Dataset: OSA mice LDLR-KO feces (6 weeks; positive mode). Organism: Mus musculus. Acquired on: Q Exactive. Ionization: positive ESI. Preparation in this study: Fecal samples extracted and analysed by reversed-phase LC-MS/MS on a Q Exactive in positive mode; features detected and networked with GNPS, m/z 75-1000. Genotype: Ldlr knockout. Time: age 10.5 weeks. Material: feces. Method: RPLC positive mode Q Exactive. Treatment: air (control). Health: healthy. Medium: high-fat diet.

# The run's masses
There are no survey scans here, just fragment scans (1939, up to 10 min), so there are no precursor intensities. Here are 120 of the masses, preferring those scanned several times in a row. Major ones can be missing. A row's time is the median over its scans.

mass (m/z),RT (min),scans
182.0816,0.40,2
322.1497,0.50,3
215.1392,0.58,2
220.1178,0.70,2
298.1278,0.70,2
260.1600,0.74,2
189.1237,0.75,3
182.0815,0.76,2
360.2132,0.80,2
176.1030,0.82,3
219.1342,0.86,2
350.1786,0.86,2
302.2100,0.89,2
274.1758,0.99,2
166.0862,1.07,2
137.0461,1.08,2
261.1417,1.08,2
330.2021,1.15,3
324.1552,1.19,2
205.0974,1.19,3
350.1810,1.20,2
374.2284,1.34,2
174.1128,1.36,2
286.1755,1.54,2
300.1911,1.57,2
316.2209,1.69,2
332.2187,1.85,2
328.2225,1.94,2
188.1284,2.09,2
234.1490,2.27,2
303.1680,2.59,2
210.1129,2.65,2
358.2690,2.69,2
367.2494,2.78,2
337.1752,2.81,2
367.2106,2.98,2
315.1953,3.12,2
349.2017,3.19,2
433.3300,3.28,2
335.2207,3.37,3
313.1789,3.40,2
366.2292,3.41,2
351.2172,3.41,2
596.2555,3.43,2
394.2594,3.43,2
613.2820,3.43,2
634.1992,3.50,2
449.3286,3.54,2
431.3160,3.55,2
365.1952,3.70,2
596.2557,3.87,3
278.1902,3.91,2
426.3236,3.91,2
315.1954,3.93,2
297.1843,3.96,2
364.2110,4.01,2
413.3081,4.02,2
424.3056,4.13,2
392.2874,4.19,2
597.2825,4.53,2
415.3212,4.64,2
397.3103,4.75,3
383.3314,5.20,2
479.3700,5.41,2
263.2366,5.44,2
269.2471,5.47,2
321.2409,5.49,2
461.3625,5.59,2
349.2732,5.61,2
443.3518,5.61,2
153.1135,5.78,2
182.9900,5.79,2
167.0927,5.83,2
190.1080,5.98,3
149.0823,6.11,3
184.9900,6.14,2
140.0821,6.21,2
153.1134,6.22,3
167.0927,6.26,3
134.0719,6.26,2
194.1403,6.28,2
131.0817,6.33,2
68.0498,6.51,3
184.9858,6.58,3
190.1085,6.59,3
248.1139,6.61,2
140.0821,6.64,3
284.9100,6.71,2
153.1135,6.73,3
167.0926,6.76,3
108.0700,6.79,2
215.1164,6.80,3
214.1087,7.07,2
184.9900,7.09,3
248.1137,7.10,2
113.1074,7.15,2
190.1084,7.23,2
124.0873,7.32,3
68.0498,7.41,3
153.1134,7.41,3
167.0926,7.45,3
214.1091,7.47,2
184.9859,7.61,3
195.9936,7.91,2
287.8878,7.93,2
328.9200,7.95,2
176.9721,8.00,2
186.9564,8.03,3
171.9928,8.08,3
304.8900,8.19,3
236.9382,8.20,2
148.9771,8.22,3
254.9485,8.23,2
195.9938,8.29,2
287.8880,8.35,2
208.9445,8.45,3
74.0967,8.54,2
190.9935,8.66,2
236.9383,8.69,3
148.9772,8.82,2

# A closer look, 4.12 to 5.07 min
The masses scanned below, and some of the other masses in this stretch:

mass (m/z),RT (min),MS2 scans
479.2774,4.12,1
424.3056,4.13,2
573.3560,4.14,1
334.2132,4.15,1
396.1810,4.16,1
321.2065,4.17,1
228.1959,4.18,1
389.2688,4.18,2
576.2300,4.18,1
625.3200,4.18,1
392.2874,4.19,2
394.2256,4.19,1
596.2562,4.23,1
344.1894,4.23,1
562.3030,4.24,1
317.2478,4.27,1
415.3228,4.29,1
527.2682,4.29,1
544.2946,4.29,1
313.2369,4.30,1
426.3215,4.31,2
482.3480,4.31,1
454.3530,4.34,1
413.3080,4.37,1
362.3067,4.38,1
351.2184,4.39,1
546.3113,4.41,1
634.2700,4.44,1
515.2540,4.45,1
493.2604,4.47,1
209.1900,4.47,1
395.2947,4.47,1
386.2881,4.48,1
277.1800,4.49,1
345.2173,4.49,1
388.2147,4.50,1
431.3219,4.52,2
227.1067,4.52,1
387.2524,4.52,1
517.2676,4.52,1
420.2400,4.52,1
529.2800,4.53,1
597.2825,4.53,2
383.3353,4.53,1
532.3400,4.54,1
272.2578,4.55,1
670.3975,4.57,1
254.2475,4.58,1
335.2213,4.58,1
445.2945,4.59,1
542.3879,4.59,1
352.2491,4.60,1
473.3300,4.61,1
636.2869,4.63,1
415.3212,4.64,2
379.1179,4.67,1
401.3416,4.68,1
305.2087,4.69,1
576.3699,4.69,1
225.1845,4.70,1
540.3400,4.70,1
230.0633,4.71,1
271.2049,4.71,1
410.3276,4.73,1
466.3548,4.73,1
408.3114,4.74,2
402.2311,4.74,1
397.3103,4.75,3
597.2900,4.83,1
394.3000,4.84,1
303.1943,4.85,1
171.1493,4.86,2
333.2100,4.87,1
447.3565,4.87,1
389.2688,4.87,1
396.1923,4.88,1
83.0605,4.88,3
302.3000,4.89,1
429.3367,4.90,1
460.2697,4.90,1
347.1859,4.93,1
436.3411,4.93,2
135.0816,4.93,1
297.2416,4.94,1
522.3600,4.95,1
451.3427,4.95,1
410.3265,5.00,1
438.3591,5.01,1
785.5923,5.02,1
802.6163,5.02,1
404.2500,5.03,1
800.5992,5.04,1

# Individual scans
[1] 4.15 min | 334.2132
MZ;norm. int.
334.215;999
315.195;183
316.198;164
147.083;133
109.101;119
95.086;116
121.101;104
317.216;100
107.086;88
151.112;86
Tentative composition C18H28N3O3+. This spectrum alone may not be enough to confirm it.
Peak assignments: 95.086 = C7H11+ | 107.086 = C8H11+ | 109.101 = C8H13+ | 121.101 = C9H13+ | 151.112 = C10H15O+ | 315.195 = C18H25N3O2+• | 334.215 = precursor

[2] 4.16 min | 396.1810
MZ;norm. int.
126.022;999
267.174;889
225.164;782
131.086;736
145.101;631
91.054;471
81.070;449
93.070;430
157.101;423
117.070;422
By mass alone: 157.101 C12H13+, 145.101 C11H13+, 131.086 C10H11+, 117.070 C9H9+, 93.070 C7H9+, 91.054 C7H7+, 81.070 C6H9+. Ranked ion formulas (unconfirmed): C20H30NO5S+, score 0.13.

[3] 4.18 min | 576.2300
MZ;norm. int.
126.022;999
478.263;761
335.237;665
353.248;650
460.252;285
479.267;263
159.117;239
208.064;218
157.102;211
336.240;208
Tentative composition C26H42NO9S2+.
Peak assignments: 126.022 = C2H8NO3S+ | 157.102 = C12H13+ | 159.117 = C12H15+ | 208.064 = C7H14NO4S+ | 335.237 = C24H31O+ | 353.248 = C24H33O2+ | 460.252 = C22H38NO9+ | 478.263 = C26H40NO5S+ (loss of H2O4S)

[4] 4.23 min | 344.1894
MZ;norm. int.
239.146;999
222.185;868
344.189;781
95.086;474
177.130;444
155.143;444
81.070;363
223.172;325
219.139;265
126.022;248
Likely formula C17H29NO4S ([M+H]+, ion C17H30NO4S+).
Peak assignments: 81.070 = C6H9+ | 95.086 = C7H11+ | 126.022 = C2H8NO3S+ | 155.143 = C10H19O+ | 177.130 = C9H21OS+ | 219.139 = C14H19O2+ | 222.185 = C14H24NO+ | 239.146 = C14H23OS+ | 344.189 = precursor

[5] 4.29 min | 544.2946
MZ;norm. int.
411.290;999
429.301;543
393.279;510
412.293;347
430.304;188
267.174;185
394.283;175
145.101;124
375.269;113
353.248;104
Ion formula C27H46NO8S+; adduct and structure open.

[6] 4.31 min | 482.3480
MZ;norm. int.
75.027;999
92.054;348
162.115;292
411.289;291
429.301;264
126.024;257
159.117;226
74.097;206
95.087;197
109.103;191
By mass alone: 159.117 C12H15+, 95.087 C7H11+, 74.097 C4H12N+.

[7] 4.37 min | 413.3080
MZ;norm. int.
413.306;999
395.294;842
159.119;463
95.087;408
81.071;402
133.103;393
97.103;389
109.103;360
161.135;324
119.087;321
Tentative composition C27H41O3+. A better scan would help confirm this. Much of the strong signal is not assigned to this ion.

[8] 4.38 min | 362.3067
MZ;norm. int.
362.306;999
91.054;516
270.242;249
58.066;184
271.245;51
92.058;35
Likely C[N+](C)(CCCCCCCCCCCCCC(=O)O)Cc1ccccc1 or a close isomer (C23H40NO2, [M]+).
Peak assignments: 58.066 = C3H8N+ | 91.054 = C7H7+ | 270.242 = C16H32NO2+ (loss of C7H8) | 362.306 = precursor

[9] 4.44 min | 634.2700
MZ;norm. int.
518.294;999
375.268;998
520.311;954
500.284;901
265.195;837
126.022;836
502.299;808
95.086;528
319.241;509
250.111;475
By mass alone: 95.086 C7H11+.

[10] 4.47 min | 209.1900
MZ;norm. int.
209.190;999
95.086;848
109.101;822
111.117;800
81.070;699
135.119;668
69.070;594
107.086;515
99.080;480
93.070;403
By mass alone: 111.117 C8H15+, 109.101 C8H13+, 107.086 C8H11+, 95.086 C7H11+, 93.070 C7H9+, 81.070 C6H9+, 69.070 C5H9+.

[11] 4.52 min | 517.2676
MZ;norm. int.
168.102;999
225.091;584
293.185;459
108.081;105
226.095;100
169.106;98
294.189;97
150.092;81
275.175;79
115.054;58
By mass alone: 115.054 C9H7+, 108.081 C7H10N+.

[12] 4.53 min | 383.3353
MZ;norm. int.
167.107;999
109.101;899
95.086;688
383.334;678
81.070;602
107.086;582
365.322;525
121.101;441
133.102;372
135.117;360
Ranked ion formulas (unconfirmed): C21H43N4O2+, score 0.50. If right, neutral C21H42N4O2, [M+H]+. If C21H43N4O2+: fragments: 167.107 C10H15O2+, 135.117 C10H15+, 133.102 C10H13+, 121.101 C9H13+, 109.101 C8H13+, 107.086 C8H11+, 95.086 C7H11+, 81.070 C6H9+.

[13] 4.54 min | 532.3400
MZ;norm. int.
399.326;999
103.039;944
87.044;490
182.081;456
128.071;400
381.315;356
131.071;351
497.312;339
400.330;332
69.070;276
By mass alone: 103.039 C4H7O3+, 87.044 C4H7O2+, 69.070 C5H9+.

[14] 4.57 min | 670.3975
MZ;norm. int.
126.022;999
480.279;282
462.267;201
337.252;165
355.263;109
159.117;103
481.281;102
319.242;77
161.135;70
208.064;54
Tentative composition C35H60NO9S+.
Peak assignments: 126.022 = C2H8NO3S+ | 159.117 = C12H15+ | 161.135 = C9H21S+ | 208.064 = C7H14NO4S+ | 319.242 = C24H31+ | 337.252 = C24H33O+ | 355.263 = C24H35O2+ | 480.279 = C26H42NO5S+

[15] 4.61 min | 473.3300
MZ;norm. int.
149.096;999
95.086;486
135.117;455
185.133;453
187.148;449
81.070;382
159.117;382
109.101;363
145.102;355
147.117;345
Likely formula C29H44O5 ([M+H]+, ion C29H45O5+).
Peak assignments: 81.070 = C6H9+ | 95.086 = C7H11+ | 109.101 = C8H13+ | 135.117 = C10H15+ | 145.102 = C11H13+ | 147.117 = C11H15+ | 149.096 = C10H13O+ | 159.117 = C12H15+ | 185.133 = C14H17+ | 187.148 = C14H19+

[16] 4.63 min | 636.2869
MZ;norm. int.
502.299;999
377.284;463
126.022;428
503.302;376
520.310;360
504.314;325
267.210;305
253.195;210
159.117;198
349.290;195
By mass alone: 159.117 C12H15+.

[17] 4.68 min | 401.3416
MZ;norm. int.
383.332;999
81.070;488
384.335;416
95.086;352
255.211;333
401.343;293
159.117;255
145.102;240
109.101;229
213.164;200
Likely 5beta-cholestane-3alpha,7alpha,12alpha,26-tetrol, CC(CO)CCCC(C)C1CCC2C3C(O)CC4CC(O)CCC4(C)C3CC(O)C12C or a close isomer (C27H48O4, [M+H-2H2O]+).
Candidates for C27H48O4 [M+H-2H2O]+, with the chance of each: 5beta-cholestane-3alpha,7alpha,12alpha,26-tetrol, CC(CO)CCCC(C)C1CCC2C3C(O)CC4CC(O)CCC4(C)C3CC(O)C12C: 0.18 | something else: 0.82
Peak assignments: 81.070 = C6H9+ | 95.086 = C7H11+ | 109.101 = C8H13+ | 145.102 = C11H13+ | 159.117 = C12H15+ | 213.164 = C16H21+ | 255.211 = C19H27+ | 383.332 = C27H43O+ (loss of H2O) | 401.343 = precursor

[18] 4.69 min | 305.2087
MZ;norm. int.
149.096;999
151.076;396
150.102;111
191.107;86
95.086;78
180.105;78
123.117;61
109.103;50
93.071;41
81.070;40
Likely formula C19H28O3 ([M+H]+, ion C19H29O3+).
Peak assignments: 81.070 = C6H9+ | 93.071 = C7H9+ | 95.086 = C7H11+ | 123.117 = C9H15+ | 149.096 = C10H13O+ | 151.076 = C9H11O2+ | 191.107 = C12H15O2+

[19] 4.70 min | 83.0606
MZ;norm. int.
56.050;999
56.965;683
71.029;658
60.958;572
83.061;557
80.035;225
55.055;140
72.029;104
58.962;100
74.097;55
Ion formula C4H7N2+; adduct and structure open. A better scan would help confirm this. Much of the strong signal is not assigned to this ion.

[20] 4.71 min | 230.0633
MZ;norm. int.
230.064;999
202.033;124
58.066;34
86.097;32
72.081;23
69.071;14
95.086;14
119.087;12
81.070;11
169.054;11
Likely formula C13H11NOS ([M+H]+, ion C13H12NOS+).
Candidates for C13H11NOS [M+H]+, with the chance of each: CCN1C(=O)c2cccc3c(S)ccc1c23 (in silico): 0.19 | something else: 0.81
Peak assignments: 202.033 = C11H8NOS+ (loss of C2H4) | 230.064 = precursor

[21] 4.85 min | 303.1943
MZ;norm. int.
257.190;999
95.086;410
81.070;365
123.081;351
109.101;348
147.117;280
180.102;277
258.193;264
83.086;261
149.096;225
Losses from the precursor: CH2O2 to 257.190. Ranked ion formulas (unconfirmed): C19H27O3+, score 0.70. If C19H27O3+: peaks explained: 257.190 C18H25O+, 149.096 C10H13O+, 147.117 C11H15+, 123.081 C8H11O+, 109.101 C8H13+, 95.086 C7H11+, 83.086 C6H11+, 81.070 C6H9+. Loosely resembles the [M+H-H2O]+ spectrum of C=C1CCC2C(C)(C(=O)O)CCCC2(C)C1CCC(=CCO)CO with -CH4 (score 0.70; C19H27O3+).

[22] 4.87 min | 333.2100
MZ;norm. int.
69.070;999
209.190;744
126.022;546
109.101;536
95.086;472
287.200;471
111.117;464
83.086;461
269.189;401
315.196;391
By mass alone: 111.117 C8H15+, 109.101 C8H13+, 95.086 C7H11+, 83.086 C6H11+, 69.070 C5H9+.

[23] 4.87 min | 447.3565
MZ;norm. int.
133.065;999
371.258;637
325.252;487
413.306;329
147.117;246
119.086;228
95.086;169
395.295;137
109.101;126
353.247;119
By mass alone: 147.117 C11H15+, 119.086 C9H11+, 109.101 C8H13+, 95.086 C7H11+.

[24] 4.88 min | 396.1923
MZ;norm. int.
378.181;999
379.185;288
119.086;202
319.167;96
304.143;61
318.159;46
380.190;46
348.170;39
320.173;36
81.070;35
Tentative composition C22H26N3O4+.
Peak assignments: 119.086 = C9H11+ | 304.143 = C19H18N3O+ (loss of C3H8O3) | 318.159 = C20H20N3O+ (loss of C2H6O3) | 319.167 = C17H23N2O4+ (loss of C5H3N) | 378.181 = C22H24N3O3+ (loss of H2O)

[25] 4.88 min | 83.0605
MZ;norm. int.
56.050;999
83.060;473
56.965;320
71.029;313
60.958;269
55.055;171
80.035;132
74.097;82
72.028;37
[M+H]+ of C4H6N2; best candidate, uncertain: Fomepizole, Cc1cn[nH]c1.

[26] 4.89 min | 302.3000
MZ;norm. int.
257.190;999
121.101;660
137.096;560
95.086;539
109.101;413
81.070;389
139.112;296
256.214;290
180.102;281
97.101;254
By mass alone: 97.101 C7H13+, 95.086 C7H11+, 81.070 C6H9+.

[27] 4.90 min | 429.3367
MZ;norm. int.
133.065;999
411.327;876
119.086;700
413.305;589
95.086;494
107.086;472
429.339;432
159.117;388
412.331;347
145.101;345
Ion formula C28H45O3+; adduct and structure open. A better scan would help confirm this.
Peak assignments: 95.086 = C7H11+ | 107.086 = C8H11+ | 119.086 = C9H11+ | 133.065 = C9H9O+ | 145.101 = C11H13+ | 159.117 = C12H15+ | 411.327 = C28H43O2+ (loss of H2O) | 413.305 = C27H41O3+ (loss of CH4) | 429.339 = precursor

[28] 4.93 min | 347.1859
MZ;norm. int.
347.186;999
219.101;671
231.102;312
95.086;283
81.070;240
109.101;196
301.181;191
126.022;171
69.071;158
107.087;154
Likely formula C20H26O5 ([M+H]+, ion C20H27O5+).
Peak assignments: 69.071 = C5H9+ | 81.070 = C6H9+ | 95.086 = C7H11+ | 107.087 = C8H11+ | 109.101 = C8H13+ | 219.101 = C13H15O3+ | 231.102 = C14H15O3+ | 301.181 = C19H25O3+ (loss of CH2O2) | 347.186 = precursor

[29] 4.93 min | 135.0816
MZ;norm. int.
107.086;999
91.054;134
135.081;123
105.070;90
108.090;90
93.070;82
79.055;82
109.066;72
Losses from the precursor: CO to 107.086. By mass alone: 109.066 C7H9O+, 107.086 C8H11+, 105.070 C8H9+, 93.070 C7H9+, 91.054 C7H7+, 79.055 C6H7+.

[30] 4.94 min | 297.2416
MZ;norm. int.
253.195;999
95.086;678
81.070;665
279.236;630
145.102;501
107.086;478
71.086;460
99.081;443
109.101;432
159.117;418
Ion formula C18H33O3+; adduct and structure open.
Peak assignments: 71.086 = C5H11+ | 81.070 = C6H9+ | 95.086 = C7H11+ | 99.081 = C6H11O+ | 107.086 = C8H11+ | 109.101 = C8H13+ | 145.102 = C11H13+ | 159.117 = C12H15+

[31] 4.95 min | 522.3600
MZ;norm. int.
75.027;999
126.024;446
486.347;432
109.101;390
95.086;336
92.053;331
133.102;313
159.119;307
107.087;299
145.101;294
Likely formula C30H51NO4S ([M+H]+, ion C30H52NO4S+).
Peak assignments: 75.027 = C3H7S+ | 92.053 = C3H10NS+ | 95.086 = C7H11+ | 109.101 = C8H13+ | 133.102 = C10H13+ | 145.101 = C11H13+ | 159.119 = C9H19S+

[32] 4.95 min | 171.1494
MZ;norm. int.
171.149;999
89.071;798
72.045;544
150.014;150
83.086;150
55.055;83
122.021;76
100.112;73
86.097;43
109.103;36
[M+H]+ of C9H18N2O; best candidate, uncertain: 3-Cyclohexyl-1,1-dimethylurea, CN(C)C(=O)NC1CCCCC1.
Candidates for C9H18N2O [M+H]+, with the chance of each: 3-Cyclohexyl-1,1-dimethylurea, CN(C)C(=O)NC1CCCCC1: 0.62 | something else: 0.38
Peak assignments: 55.055 = C4H7+ | 72.045 = C3H6NO+ (loss of C6H13N) | 83.086 = C6H11+ (loss of C3H8N2O) | 86.097 = C5H12N+ (loss of C4H7NO) | 89.071 = C3H9N2O+ (loss of C6H10) | 100.112 = C6H14N+ (loss of C3H5NO) | 171.149 = precursor

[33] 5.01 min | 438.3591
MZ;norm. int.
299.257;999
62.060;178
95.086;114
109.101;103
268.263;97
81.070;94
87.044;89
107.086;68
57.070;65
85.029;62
Ranked ion formulas (unconfirmed): C26H48NO4+, score 0.78. If C26H48NO4+: fragment formulas: 299.257 C18H35O3+, 268.263 C17H34NO+, 109.101 C8H13+, 107.086 C8H11+, 95.086 C7H11+, 87.044 C4H7O2+, 85.029 C4H5O2+, 81.070 C6H9+, 62.060 C2H8NO+, 57.070 C4H9+.

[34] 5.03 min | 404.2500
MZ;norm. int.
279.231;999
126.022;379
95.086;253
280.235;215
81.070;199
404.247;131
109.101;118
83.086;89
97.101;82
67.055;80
By mass alone: 109.101 C8H13+, 97.101 C7H13+, 95.086 C7H11+, 83.086 C6H11+, 81.070 C6H9+, 67.055 C5H7+.

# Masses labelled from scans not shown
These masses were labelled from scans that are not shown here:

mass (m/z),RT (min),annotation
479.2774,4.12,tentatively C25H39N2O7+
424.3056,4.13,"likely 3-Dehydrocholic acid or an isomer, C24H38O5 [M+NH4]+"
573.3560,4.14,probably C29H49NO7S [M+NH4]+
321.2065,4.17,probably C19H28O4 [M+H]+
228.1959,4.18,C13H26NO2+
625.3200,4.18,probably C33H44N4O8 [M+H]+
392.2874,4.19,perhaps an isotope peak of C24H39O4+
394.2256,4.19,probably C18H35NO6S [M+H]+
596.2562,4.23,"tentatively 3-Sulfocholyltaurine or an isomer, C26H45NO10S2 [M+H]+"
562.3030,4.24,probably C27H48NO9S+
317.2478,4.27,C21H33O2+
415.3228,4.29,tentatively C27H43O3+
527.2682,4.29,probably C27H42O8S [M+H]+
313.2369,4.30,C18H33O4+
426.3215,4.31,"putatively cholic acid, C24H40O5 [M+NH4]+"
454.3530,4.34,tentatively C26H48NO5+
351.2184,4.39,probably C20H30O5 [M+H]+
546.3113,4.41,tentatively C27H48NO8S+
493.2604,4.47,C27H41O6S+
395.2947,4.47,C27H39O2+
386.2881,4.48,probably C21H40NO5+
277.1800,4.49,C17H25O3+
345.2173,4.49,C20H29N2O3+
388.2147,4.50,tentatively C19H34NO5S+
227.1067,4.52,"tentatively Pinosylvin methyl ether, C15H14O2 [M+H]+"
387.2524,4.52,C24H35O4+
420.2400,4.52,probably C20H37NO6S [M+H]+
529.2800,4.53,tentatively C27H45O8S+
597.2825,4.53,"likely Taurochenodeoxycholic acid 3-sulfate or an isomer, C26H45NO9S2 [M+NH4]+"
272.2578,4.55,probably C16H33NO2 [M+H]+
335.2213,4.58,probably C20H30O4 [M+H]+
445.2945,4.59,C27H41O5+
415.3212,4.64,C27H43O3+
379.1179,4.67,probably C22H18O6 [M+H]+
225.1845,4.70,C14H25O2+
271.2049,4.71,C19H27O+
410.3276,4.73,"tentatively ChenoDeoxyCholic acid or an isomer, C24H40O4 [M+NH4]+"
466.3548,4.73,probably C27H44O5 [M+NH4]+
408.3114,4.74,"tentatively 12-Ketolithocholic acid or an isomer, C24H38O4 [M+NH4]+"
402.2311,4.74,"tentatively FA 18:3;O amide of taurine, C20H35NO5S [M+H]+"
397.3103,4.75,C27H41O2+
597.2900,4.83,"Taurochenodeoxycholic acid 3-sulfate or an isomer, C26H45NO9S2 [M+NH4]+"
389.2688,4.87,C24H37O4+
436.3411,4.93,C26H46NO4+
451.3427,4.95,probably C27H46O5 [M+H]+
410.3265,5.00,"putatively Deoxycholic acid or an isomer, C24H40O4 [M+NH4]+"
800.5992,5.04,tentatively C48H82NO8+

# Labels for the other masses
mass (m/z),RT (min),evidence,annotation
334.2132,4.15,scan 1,tentatively C18H28N3O3+
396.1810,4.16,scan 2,not assigned
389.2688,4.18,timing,probably [M+H-H2O]+ of the molecule that gives 424.3056 (likely 3-Dehydrocholic acid or an isomer)
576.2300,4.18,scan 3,tentatively C26H42NO9S2+
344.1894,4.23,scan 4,probably C17H29NO4S [M+H]+
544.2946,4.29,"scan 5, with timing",probably [M+NH4]+ of the molecule that gives 527.2682 (C27H42O8S)
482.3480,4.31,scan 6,not assigned
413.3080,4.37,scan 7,tentatively C27H41O3+ (the spectrum may be mixed)
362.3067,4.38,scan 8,"likely C[N+](C)(CCCCCCCCCCCCCC(=O)O)Cc1ccccc1 or an isomer, C23H40NO2 [M]+"
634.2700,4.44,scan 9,not assigned
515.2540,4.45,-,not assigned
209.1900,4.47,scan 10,not assigned
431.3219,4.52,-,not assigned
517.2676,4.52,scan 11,not assigned
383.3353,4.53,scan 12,not assigned
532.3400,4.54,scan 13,not assigned
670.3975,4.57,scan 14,tentatively C35H60NO9S+
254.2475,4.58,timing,probably [M+H-H2O]+ of the molecule that gives 272.2578 (C16H33NO2)
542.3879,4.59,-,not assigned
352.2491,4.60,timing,probably [M+NH4]+ of the molecule that gives 335.2213 (C20H30O4)
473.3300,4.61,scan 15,probably C29H44O5 [M+H]+
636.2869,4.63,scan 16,not assigned
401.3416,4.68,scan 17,"likely 5beta-cholestane-3alpha,7alpha,12alpha,26-tetrol or an isomer, C27H48O4 [M+H-2H2O]+"
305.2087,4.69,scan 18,probably C19H28O3 [M+H]+
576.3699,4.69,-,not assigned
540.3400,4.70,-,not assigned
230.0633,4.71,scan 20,probably C13H11NOS [M+H]+
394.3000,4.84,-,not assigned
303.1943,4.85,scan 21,not assigned
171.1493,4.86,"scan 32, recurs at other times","tentatively 3-Cyclohexyl-1,1-dimethylurea, C9H18N2O [M+H]+ (perhaps background, or a peak's tail)"
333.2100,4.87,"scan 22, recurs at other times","not assigned (perhaps background, or a peak's tail)"
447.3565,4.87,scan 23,not assigned
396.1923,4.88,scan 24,tentatively C22H26N3O4+
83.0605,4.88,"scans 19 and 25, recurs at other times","tentatively Fomepizole, C4H6N2 [M+H]+ (perhaps background, or a peak's tail)"
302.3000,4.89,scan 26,not assigned
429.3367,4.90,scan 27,probably C28H45O3+
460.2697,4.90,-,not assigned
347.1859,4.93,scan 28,probably C20H26O5 [M+H]+
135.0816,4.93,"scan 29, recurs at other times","not assigned (perhaps background, or a peak's tail)"
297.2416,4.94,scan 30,C18H33O3+
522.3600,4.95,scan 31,probably C30H51NO4S [M+H]+
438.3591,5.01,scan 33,not assigned
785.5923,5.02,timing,probably [2M+H]+ of the molecule that gives 410.3265 (putatively Deoxycholic acid or an isomer)
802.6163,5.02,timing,probably [2M+NH4]+ of the molecule that gives 410.3265 (putatively Deoxycholic acid or an isomer)
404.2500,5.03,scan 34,not assigned

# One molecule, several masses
- At 4.13 min, 2 masses probably come from one molecule, likely 3-Dehydrocholic acid or an isomer (C24H38O5): 424.3056 [M+NH4]+ and 389.2688 [M+H-H2O]+.
- At 4.29 min, 2 masses probably come from one molecule, C27H42O8S: 527.2682 [M+H]+ and 544.2946 [M+NH4]+.
- At 4.55 min, 2 masses probably come from one molecule, C16H33NO2: 272.2578 [M+H]+ and 254.2475 [M+H-H2O]+.
- At 4.58 min, 2 masses probably come from one molecule, C20H30O4: 335.2213 [M+H]+ and 352.2491 [M+NH4]+.
- At 5.00 min, 3 masses probably come from one molecule, putatively Deoxycholic acid or an isomer (C24H40O4): 410.3265 [M+NH4]+, 785.5923 [2M+H]+ and 802.6163 [2M+NH4]+.